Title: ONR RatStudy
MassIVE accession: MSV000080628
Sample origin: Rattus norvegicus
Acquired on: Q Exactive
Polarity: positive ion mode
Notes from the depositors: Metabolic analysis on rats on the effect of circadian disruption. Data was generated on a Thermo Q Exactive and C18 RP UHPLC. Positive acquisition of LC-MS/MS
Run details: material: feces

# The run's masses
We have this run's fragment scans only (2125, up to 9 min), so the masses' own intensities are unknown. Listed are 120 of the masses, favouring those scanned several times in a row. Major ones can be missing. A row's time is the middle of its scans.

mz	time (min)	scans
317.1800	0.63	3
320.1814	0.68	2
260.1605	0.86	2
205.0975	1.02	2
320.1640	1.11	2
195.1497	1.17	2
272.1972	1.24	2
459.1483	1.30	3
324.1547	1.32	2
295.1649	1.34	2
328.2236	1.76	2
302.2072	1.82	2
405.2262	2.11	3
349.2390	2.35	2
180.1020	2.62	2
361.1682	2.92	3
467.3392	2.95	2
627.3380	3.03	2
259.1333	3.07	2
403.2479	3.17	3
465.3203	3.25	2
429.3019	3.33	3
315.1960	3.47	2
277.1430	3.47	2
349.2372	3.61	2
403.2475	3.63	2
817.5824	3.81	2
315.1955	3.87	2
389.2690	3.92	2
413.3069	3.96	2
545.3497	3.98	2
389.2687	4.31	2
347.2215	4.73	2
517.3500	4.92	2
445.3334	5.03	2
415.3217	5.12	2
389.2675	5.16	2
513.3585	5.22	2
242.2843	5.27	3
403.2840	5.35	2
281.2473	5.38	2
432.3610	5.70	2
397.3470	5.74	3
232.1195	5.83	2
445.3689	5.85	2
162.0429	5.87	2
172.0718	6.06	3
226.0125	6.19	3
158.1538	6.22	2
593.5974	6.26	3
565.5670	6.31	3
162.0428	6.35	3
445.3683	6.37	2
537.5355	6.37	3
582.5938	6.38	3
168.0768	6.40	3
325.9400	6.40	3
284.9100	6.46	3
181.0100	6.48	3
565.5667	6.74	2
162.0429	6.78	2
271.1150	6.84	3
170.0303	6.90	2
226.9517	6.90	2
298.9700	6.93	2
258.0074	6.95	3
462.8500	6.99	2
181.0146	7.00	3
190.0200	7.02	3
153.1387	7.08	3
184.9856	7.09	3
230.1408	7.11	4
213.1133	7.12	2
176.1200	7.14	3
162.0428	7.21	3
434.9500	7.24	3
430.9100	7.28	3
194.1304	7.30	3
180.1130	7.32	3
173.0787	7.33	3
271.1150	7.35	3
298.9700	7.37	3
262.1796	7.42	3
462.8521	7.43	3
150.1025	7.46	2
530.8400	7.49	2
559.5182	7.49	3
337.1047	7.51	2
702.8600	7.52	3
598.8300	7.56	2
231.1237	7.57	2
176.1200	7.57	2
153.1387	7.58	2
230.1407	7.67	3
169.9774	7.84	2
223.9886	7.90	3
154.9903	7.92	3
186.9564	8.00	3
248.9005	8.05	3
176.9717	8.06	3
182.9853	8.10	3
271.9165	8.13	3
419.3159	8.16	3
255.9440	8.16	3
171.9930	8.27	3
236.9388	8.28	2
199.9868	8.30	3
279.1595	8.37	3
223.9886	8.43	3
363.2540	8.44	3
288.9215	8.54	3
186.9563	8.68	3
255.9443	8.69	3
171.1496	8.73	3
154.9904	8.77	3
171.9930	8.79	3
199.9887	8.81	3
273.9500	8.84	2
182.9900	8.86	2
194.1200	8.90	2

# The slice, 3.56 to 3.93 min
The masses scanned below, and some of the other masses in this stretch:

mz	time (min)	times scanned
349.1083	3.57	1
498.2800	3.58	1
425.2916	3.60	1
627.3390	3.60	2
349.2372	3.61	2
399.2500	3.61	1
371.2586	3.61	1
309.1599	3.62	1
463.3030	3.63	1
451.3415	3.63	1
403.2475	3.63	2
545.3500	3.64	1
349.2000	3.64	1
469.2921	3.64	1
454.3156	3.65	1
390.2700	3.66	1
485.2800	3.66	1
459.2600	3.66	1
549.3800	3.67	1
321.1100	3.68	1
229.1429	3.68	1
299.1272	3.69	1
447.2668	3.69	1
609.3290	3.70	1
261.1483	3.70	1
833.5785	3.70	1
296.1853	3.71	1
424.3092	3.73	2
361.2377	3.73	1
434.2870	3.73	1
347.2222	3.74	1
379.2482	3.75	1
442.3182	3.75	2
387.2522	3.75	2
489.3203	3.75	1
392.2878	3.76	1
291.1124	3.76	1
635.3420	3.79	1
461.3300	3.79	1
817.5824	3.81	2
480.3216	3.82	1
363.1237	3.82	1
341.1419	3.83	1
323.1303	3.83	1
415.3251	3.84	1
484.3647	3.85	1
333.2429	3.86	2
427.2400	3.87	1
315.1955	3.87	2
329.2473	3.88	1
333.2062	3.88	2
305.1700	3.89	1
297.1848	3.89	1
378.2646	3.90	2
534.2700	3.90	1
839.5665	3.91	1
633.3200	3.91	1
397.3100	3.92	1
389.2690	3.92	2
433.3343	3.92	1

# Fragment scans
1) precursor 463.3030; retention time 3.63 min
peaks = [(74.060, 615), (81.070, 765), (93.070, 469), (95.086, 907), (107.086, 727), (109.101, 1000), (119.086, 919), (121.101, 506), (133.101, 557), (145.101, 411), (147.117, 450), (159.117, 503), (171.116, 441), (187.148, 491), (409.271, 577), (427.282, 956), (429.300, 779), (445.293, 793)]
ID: The ion is C27H43O6+. A better scan would help confirm this.
Fragment ions:
- m/z 445.293 C27H41O5+ loss of H2O
- m/z 187.148 C14H19+
- m/z 171.116 C13H15+
- m/z 159.117 C12H15+
- m/z 147.117 C11H15+
- m/z 145.101 C11H13+
- m/z 133.101 C10H13+
- m/z 121.101 C9H13+
- m/z 119.086 C9H11+
- m/z 109.101 C8H13+
- m/z 107.086 C8H11+
- m/z 95.086 C7H11+
- m/z 93.070 C7H9+
- m/z 81.070 C6H9+

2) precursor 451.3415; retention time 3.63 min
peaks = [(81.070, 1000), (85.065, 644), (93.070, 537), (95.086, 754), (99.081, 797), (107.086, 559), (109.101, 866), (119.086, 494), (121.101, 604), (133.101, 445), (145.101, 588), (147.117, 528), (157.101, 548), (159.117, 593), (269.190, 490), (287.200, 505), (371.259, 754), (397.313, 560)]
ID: The ion is C27H47O5+. A better scan would help confirm this.
Fragment ions:
- m/z 371.259 C24H35O3+
- m/z 159.117 C12H15+
- m/z 157.101 C12H13+
- m/z 147.117 C11H15+
- m/z 145.101 C11H13+
- m/z 133.101 C10H13+
- m/z 121.101 C9H13+
- m/z 119.086 C9H11+
- m/z 109.101 C8H13+
- m/z 107.086 C8H11+
- m/z 99.081 C6H11O+
- m/z 95.086 C7H11+
- m/z 93.070 C7H9+
- m/z 85.065 C5H9O+
- m/z 81.070 C6H9+

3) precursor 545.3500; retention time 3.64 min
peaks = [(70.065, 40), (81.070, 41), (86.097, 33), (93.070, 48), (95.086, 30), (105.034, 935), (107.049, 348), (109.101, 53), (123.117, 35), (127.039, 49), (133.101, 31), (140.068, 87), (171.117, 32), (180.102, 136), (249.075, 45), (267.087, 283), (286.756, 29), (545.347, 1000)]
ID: Fragments with one fitting formula: 109.101 C8H13+, 93.070 C7H9+.

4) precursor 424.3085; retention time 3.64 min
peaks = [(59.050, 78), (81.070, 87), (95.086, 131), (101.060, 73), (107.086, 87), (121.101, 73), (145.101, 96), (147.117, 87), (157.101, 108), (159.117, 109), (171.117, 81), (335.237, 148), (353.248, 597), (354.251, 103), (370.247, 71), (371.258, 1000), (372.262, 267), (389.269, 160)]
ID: Likely 3-alpha-7-beta-12-keto, CC(CCC(=O)O)C1CCC2C3C(O)CC4CC(O)CCC4(C)C3CC(=O)C12C or a close isomer (C24H38O5, [M+NH4]+). Likely class: Steroids and steroid derivatives.
Fragment ions:
- m/z 389.269 C24H37O4+ loss of H2O + NH3
- m/z 371.258 C24H35O3+ loss of 2 H2O + NH3
- m/z 353.248 C24H33O2+
- m/z 335.237 C24H31O+
- m/z 171.117 C13H15+
- m/z 159.117 C12H15+
- m/z 157.101 C12H13+
- m/z 147.117 C11H15+
- m/z 145.101 C11H13+
- m/z 121.101 C9H13+
- m/z 107.086 C8H11+
- m/z 101.060 C5H9O2+
- m/z 95.086 C7H11+
- m/z 81.070 C6H9+
- m/z 59.050 C3H7O+
Chance of each structure for C24H38O5 [M+NH4]+:
- 0.39 3-alpha-7-beta-12-keto, CC(CCC(=O)O)C1CCC2C3C(O)CC4CC(O)CCC4(C)C3CC(=O)C12C
- 0.05 CC(CCC(=O)O)C1CCC2C3C(=O)C(O)C4CC(O)CCC4(C)C3CCC12C
- 0.04 3alpha,12beta-Dihydroxy-11-oxo-5beta-cholan-24-oic Acid, CC(CCC(=O)O)C1CCC2C3CCC4CC(O)CCC4(C)C3C(=O)C(O)C12C
- 0.03 CC(CCC(=O)O)C1CCC2C3OC(=O)CC4CC(O)CCC4(C)C3CCC12C
- 0.03 CC(CCC(=O)O)C1CC(=O)C2C3CCC4CC(O)CCC4(C)C3CC(O)C12C
- 0.46 none of these

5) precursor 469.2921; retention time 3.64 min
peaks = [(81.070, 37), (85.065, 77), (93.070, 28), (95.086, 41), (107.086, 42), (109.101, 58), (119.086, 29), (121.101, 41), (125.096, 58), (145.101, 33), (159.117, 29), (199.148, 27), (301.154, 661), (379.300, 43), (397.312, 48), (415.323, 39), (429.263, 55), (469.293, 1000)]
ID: The ion is C27H42NaO5+. A better scan would help confirm this.

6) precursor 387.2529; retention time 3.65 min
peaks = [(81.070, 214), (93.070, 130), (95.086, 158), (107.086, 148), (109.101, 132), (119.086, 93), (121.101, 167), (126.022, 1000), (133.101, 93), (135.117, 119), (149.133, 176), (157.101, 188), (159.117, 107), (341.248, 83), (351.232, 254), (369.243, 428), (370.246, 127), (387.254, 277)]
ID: The ion is C24H35O4+. Likely class: Steroids and steroid derivatives.
Fragment ions:
- m/z 387.254 precursor
- m/z 369.243 C24H33O3+ loss of H2O
- m/z 351.232 C24H31O2+ loss of 2 H2O
- m/z 341.248 C23H33O2+ loss of CH2O2
- m/z 159.117 C12H15+
- m/z 157.101 C12H13+
- m/z 149.133 C11H17+
- m/z 135.117 C10H15+
- m/z 133.101 C10H13+
- m/z 121.101 C9H13+
- m/z 119.086 C9H11+
- m/z 109.101 C8H13+
- m/z 107.086 C8H11+
- m/z 95.086 C7H11+
- m/z 93.070 C7H9+
- m/z 81.070 C6H9+

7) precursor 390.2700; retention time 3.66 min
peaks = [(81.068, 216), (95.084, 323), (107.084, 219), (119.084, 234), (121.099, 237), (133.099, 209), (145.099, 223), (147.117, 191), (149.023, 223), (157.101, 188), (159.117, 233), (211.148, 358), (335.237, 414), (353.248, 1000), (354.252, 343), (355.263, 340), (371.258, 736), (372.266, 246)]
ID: [M+H-2H2O]+ of C24H40O6; a weak lead is CC(CCC(=O)O)C1CCC2C3C(O)C(O)C4CC(O)CCC4(C)C3CC(O)C12C or something close to it. The selected precursor is its M+1 isotope peak.

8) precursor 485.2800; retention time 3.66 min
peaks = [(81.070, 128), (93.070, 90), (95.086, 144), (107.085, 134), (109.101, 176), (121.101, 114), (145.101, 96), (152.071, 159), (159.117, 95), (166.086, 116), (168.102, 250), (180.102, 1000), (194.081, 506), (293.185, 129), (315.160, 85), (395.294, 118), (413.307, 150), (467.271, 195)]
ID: Losses from the precursor: H2O to 467.271. Formula candidates: C31H37N2O3+, score 0.82; C23H41N4O5S+, score 0.17. If right, neutral C31H36N2O3, [M+H]+. Under C31H37N2O3+: peaks explained: 467.271 C31H35N2O2+, 293.185 C16H25N2O3+, 194.081 C10H12NO3+, 180.102 C10H14NO2+, 168.102 C9H14NO2+, 166.086 C9H12NO2+, 159.117 C12H15+, 152.071 C8H10NO2+, 145.101 C11H13+, 121.101 C9H13+, 109.101 C8H13+, 107.085 C8H11+, 95.086 C7H11+, 93.070 C7H9+, 81.070 C6H9+.

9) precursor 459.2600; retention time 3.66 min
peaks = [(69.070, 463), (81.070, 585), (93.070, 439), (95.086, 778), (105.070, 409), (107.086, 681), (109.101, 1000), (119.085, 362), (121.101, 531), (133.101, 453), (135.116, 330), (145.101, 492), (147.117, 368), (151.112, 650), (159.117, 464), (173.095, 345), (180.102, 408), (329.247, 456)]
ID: Fragments with one fitting formula: 159.117 C12H15+, 147.117 C11H15+, 145.101 C11H13+, 135.116 C10H15+, 133.101 C10H13+, 121.101 C9H13+, 119.085 C9H11+, 109.101 C8H13+, 107.086 C8H11+, 105.070 C8H9+, 95.086 C7H11+, 93.070 C7H9+, 81.070 C6H9+, 69.070 C5H9+. Formula candidates: C23H39O9+, score 0.40. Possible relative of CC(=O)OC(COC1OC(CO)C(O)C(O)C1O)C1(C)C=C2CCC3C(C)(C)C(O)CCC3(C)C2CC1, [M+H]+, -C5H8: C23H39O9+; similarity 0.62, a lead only.

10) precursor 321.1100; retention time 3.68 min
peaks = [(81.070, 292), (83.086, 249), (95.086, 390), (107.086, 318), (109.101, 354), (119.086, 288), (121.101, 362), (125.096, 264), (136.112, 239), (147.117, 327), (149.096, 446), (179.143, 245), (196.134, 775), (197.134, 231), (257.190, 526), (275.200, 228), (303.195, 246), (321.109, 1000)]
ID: The ion is C18H18NaO4+. This ion alone may not settle the call.
Fragment ions:
- m/z 321.109 precursor
- m/z 197.134 C15H17+ loss of C3HNaO4
- m/z 149.096 C10H13O+ loss of C8H5NaO3
- m/z 147.117 C11H15+ loss of C7H3NaO4
- m/z 125.096 C8H13O+ loss of C10H5NaO3
- m/z 121.101 C9H13+
- m/z 119.086 C9H11+
- m/z 109.101 C8H13+
- m/z 107.086 C8H11+
- m/z 95.086 C7H11+
- m/z 83.086 C6H11+
- m/z 81.070 C6H9+

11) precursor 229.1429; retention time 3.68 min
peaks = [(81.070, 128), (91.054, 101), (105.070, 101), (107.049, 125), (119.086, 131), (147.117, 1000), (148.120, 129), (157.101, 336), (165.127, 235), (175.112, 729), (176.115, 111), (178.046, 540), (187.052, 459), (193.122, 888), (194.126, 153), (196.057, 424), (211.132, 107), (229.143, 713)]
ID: Likely the lipid FA 12:2;O2 (C12H20O4, [M+H]+).
Fragment ions:
- m/z 229.143 precursor
- m/z 211.132 C12H19O3+ loss of H2O
- m/z 193.122 C12H17O2+ loss of 2 H2O
- m/z 175.112 C12H15O+ loss of 3 H2O
- m/z 165.127 C11H17O+ loss of CH2O2 + H2O
- m/z 157.101 C12H13+
- m/z 147.117 C11H15+
- m/z 119.086 C9H11+
- m/z 107.049 C7H7O+
- m/z 105.070 C8H9+
- m/z 91.054 C7H7+
- m/z 81.070 C6H9+ loss of C6H12O4

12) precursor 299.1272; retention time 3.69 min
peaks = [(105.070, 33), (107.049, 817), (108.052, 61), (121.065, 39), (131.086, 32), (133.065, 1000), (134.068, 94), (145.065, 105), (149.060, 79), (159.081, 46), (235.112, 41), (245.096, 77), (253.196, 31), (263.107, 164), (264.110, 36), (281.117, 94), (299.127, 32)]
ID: [M+H]+, C18H18O4, O=C1OCC(Cc2cccc(O)c2)C1Cc1cccc(O)c1, Enterolactone [level 2] A positional isomer or stereoisomer could give the same spectrum. Compound class: Lignans, neolignans and related compounds > Furanoid lignans.
Fragment ions:
- m/z 299.127 precursor
- m/z 281.117 C18H17O3+ loss of H2O
- m/z 263.107 C18H15O2+ loss of 2 H2O
- m/z 245.096 C18H13O+ loss of 3 H2O
- m/z 235.112 C17H15O+ loss of CH2O2 + H2O
- m/z 159.081 C11H11O+ loss of C7H8O3
- m/z 149.060 C9H9O2+ loss of C9H10O2
- m/z 145.065 C10H9O+ loss of C8H10O3
- m/z 133.065 C9H9O+ loss of C9H10O3
- m/z 121.065 C8H9O+ loss of C10H10O3
- m/z 107.049 C7H7O+ from *Cc1cccc(O)c1
- m/z 105.070 C8H9+ loss of C10H10O4

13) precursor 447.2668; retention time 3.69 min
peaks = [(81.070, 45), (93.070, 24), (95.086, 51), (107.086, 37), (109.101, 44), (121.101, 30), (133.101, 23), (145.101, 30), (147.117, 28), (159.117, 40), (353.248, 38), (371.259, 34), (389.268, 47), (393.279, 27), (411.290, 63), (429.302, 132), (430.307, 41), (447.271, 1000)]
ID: Losses from the precursor: HCl to 411.290. Fragments with one fitting formula: 159.117 C12H15+, 147.117 C11H15+, 145.101 C11H13+, 133.101 C10H13+, 121.101 C9H13+, 109.101 C8H13+, 107.086 C8H11+, 95.086 C7H11+, 93.070 C7H9+, 81.070 C6H9+.

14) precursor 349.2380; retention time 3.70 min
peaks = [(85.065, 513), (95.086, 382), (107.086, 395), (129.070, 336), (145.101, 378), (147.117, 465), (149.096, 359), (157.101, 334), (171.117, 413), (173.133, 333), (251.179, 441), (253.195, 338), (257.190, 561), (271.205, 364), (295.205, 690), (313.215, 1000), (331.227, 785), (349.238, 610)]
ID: C21H33O4+; most likely C21H32O4 as [M+H]+. No structure assigned. Likely class: Steroids and steroid derivatives.
Fragment ions:
- m/z 349.238 precursor
- m/z 331.227 C21H31O3+ loss of H2O
- m/z 313.215 C21H29O2+ loss of 2 H2O
- m/z 295.205 C21H27O+ loss of 3 H2O
- m/z 271.205 C19H27O+ loss of C2H6O3
- m/z 257.190 C18H25O+ loss of C3H8O3
- m/z 253.195 C19H25+
- m/z 251.179 C19H23+
- m/z 173.133 C13H17+ loss of C8H16O4
- m/z 171.117 C13H15+ loss of C8H18O4
- m/z 157.101 C12H13+ loss of C9H20O4
- m/z 149.096 C10H13O+
- m/z 147.117 C11H15+
- m/z 145.101 C11H13+
- m/z 129.070 C10H9+
- m/z 107.086 C8H11+
- m/z 95.086 C7H11+
- m/z 85.065 C5H9O+
Chance of each structure for C21H32O4 [M+H]+:
- 0.18 CC(=O)C1(O)CCC2C3CCC4CC(O)CCC4(C)C3C(=O)CC21C
- 0.15 Alfadolone, CC12CC(=O)C3C(CCC4CC(O)CCC43C)C1CCC2C(=O)CO
- 0.08 CC(=O)C1CCC2(O)C1(C)CCC1C34CCC(O)CC3CCC12OC4
- 0.07 CC(=O)C1CCC2C3CC(=O)C4CC(O)C(O)CC4(C)C3CCC12C
- 0.05 CC(=O)C1(O)CCC2C3CC(=O)C4CC(O)CCC4(C)C3CCC21C
- 0.47 none of these

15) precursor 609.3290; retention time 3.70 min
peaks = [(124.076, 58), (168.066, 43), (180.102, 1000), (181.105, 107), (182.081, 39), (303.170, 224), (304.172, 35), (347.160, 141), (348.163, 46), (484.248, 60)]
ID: C33H45N4O7+; most likely C33H44N4O7 as [M+H]+. No structure assigned. Likely class: Tetrapyrroles and derivatives.
Fragment ions:
- m/z 484.248 C31H34NO4+
- m/z 347.160 C18H23N2O5+
- m/z 303.170 C17H23N2O3+
- m/z 180.102 C10H14NO2+
- m/z 168.066 C8H10NO3+
- m/z 124.076 C7H10NO+

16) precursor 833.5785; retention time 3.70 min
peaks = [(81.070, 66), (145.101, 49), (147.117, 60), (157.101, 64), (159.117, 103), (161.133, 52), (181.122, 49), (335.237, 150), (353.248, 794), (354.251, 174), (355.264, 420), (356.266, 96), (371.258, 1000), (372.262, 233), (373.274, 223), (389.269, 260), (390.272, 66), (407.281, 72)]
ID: Fragments with one fitting formula: 161.133 C12H17+, 159.117 C12H15+, 157.101 C12H13+, 147.117 C11H15+, 81.070 C6H9+.

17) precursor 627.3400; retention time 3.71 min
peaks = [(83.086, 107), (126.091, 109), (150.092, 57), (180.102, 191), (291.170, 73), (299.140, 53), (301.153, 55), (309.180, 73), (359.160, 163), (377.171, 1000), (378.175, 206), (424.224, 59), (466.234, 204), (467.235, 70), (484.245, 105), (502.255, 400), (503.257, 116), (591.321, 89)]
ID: Ion formula probably C33H47N4O8+.
Fragment ions:
- m/z 591.321 C33H43N4O6+ loss of 2 H2O
- m/z 502.255 C26H36N3O7+ loss of C7H11NO
- m/z 484.245 C26H34N3O6+ loss of C7H13NO2
- m/z 466.234 C26H32N3O5+ loss of C7H15NO3
- m/z 424.224 C24H30N3O4+
- m/z 377.171 C19H25N2O6+
- m/z 359.160 C19H23N2O5+
- m/z 309.180 C16H25N2O4+
- m/z 301.153 C17H21N2O3+
- m/z 299.140 C17H19N2O3+
- m/z 291.170 C16H23N2O3+
- m/z 180.102 C10H14NO2+
- m/z 150.092 C9H12NO+
- m/z 126.091 C7H12NO+
- m/z 83.086 C6H11+

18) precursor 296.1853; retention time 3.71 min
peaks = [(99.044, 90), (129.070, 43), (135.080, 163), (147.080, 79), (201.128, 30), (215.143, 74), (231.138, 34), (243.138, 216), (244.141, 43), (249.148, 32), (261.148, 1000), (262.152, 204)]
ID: Ion formula probably C16H26NO4+.
Fragment ions:
- m/z 261.148 C16H21O3+ loss of H2O + NH3
- m/z 243.138 C16H19O2+ loss of 2 H2O + NH3
- m/z 215.143 C15H19O+
- m/z 147.080 C10H11O+ loss of C6H15NO3
- m/z 135.080 C9H11O+ loss of C7H15NO3
- m/z 129.070 C10H9+
- m/z 99.044 C5H7O2+ loss of C11H19NO2

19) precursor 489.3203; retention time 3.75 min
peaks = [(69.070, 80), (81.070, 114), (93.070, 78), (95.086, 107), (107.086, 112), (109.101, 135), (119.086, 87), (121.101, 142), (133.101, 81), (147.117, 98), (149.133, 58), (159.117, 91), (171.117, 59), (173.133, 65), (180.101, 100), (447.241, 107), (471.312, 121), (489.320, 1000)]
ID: Ion formula probably C27H46NaO6+.
Fragment ions:
- m/z 489.320 precursor
- m/z 173.133 C13H17+
- m/z 171.117 C13H15+
- m/z 159.117 C12H15+
- m/z 149.133 C11H17+
- m/z 147.117 C11H15+
- m/z 133.101 C10H13+
- m/z 121.101 C9H13+
- m/z 119.086 C9H11+
- m/z 109.101 C8H13+
- m/z 107.086 C8H11+
- m/z 95.086 C7H11+
- m/z 93.070 C7H9+
- m/z 81.070 C6H9+
- m/z 69.070 C5H9+

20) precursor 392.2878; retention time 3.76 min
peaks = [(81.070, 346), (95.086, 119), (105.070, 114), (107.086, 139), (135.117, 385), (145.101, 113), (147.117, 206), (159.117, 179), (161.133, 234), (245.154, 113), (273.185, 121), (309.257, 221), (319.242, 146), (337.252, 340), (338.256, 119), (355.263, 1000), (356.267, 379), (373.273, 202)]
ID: C24H39O4+; most likely C24H38O4 as [M+H]+. No structure assigned. Likely class: Steroids and steroid derivatives. The selected precursor is its M+1 isotope peak.

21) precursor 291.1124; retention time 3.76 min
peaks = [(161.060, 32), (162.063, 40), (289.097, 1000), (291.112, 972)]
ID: Formula candidates: C18H15N2O2+, score 0.86. If right, neutral C18H14N2O2, [M+H]+.

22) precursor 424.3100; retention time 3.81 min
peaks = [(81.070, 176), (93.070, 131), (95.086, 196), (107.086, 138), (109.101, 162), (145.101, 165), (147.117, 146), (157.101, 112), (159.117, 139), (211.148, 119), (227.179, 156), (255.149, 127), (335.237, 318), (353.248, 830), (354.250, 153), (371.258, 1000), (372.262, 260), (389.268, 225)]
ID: Fragments with one fitting formula: 159.117 C12H15+, 157.101 C12H13+, 147.117 C11H15+, 145.101 C11H13+, 109.101 C8H13+, 107.086 C8H11+, 95.086 C7H11+, 93.070 C7H9+, 81.070 C6H9+.

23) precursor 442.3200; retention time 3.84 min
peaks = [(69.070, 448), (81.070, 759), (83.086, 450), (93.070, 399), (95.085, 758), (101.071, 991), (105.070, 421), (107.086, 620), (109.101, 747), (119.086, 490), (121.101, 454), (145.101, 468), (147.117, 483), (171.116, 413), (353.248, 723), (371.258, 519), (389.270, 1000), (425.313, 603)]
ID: Fragments with one fitting formula: 171.116 C13H15+, 147.117 C11H15+, 145.101 C11H13+, 121.101 C9H13+, 119.086 C9H11+, 109.101 C8H13+, 107.086 C8H11+, 105.070 C8H9+, 101.071 C4H9N2O+, 95.085 C7H11+, 93.070 C7H9+, 83.086 C6H11+, 81.070 C6H9+, 69.070 C5H9+.

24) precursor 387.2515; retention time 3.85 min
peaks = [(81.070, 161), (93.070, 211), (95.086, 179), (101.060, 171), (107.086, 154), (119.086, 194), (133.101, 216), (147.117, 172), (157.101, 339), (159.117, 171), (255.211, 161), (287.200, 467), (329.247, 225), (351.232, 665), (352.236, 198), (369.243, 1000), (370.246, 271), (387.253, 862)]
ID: The ion is C24H35O4+. Likely class: Steroids and steroid derivatives.
Fragment ions:
- m/z 387.253 precursor
- m/z 369.243 C24H33O3+ loss of H2O
- m/z 351.232 C24H31O2+ loss of 2 H2O
- m/z 329.247 C22H33O2+ loss of C2H2O2
- m/z 287.200 C19H27O2+ loss of C5H8O2
- m/z 255.211 C19H27+ loss of C5H8O4
- m/z 159.117 C12H15+
- m/z 157.101 C12H13+
- m/z 147.117 C11H15+
- m/z 133.101 C10H13+
- m/z 119.086 C9H11+
- m/z 107.086 C8H11+
- m/z 101.060 C5H9O2+
- m/z 95.086 C7H11+
- m/z 93.070 C7H9+
- m/z 81.070 C6H9+

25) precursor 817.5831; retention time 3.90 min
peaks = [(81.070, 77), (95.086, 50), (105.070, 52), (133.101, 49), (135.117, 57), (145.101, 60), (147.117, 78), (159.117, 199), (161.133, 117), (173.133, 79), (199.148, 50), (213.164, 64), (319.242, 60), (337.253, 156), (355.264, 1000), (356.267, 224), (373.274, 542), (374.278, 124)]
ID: The ion is C48H81O10+. Likely class: Steroids and steroid derivatives.
Fragment ions:
- m/z 373.274 C24H37O3+
- m/z 355.264 C24H35O2+
- m/z 337.253 C24H33O+
- m/z 319.242 C24H31+
- m/z 213.164 C16H21+
- m/z 199.148 C15H19+
- m/z 173.133 C13H17+
- m/z 161.133 C12H17+
- m/z 159.117 C12H15+
- m/z 147.117 C11H15+
- m/z 145.101 C11H13+
- m/z 135.117 C10H15+
- m/z 133.101 C10H13+
- m/z 105.070 C8H9+
- m/z 95.086 C7H11+
- m/z 81.070 C6H9+

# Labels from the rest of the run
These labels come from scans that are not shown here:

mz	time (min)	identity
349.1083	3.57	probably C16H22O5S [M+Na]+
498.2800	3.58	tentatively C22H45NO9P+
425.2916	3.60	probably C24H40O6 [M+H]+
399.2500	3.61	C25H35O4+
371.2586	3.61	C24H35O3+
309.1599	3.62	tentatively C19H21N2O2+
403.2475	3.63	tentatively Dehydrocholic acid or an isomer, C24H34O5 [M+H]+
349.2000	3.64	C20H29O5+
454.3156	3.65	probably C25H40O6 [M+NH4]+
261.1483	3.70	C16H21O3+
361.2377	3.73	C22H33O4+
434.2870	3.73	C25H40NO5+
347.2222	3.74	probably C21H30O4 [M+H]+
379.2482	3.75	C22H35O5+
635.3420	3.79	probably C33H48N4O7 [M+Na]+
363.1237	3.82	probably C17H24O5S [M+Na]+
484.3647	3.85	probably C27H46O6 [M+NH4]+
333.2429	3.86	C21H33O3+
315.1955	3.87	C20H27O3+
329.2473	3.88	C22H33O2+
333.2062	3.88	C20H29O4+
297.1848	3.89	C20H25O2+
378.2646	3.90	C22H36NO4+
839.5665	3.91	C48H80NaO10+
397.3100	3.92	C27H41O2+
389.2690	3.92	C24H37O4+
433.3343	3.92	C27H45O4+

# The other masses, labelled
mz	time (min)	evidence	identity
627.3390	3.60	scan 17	tentatively C33H47N4O8+
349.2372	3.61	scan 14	probably C21H32O4 [M+H]+
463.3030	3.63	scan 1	probably C27H43O6+
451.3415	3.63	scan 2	probably C27H47O5+
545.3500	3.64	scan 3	not assigned
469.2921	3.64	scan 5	probably C27H42NaO5+
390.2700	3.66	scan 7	perhaps an isotope peak of C24H37O4+
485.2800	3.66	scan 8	not assigned
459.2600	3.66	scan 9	not assigned
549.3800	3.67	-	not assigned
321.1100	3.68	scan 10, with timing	probably [M+Na]+ of the molecule that gives 299.1272 (putatively Enterolactone)
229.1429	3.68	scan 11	likely FA 12:2;O2, C12H20O4 [M+H]+
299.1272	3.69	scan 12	putatively Enterolactone, C18H18O4 [M+H]+
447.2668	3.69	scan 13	not assigned
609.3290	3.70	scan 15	probably C33H44N4O7 [M+H]+
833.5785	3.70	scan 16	not assigned
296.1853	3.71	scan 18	tentatively C16H26NO4+
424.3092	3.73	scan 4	likely 3-alpha-7-beta-12-keto or an isomer, C24H38O5 [M+NH4]+
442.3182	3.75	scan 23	not assigned
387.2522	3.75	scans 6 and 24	C24H35O4+
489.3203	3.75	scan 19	tentatively C27H46NaO6+
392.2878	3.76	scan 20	perhaps an isotope peak of C24H39O4+
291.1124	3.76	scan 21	not assigned
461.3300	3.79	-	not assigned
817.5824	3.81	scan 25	C48H81O10+
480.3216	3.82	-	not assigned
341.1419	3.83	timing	probably [M+H]+ of the molecule that gives 363.1237 (C17H24O5S)
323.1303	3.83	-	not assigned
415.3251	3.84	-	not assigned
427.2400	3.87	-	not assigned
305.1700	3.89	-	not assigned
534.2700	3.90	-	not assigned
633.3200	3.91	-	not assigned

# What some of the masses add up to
- At 3.69 min, 2 masses probably come from one molecule, putatively Enterolactone (C18H18O4): 299.1272 [M+H]+ and 321.1100 [M+Na]+.
- At 3.82 min, 2 masses probably come from one molecule, C17H24O5S: 363.1237 [M+Na]+ and 341.1419 [M+H]+.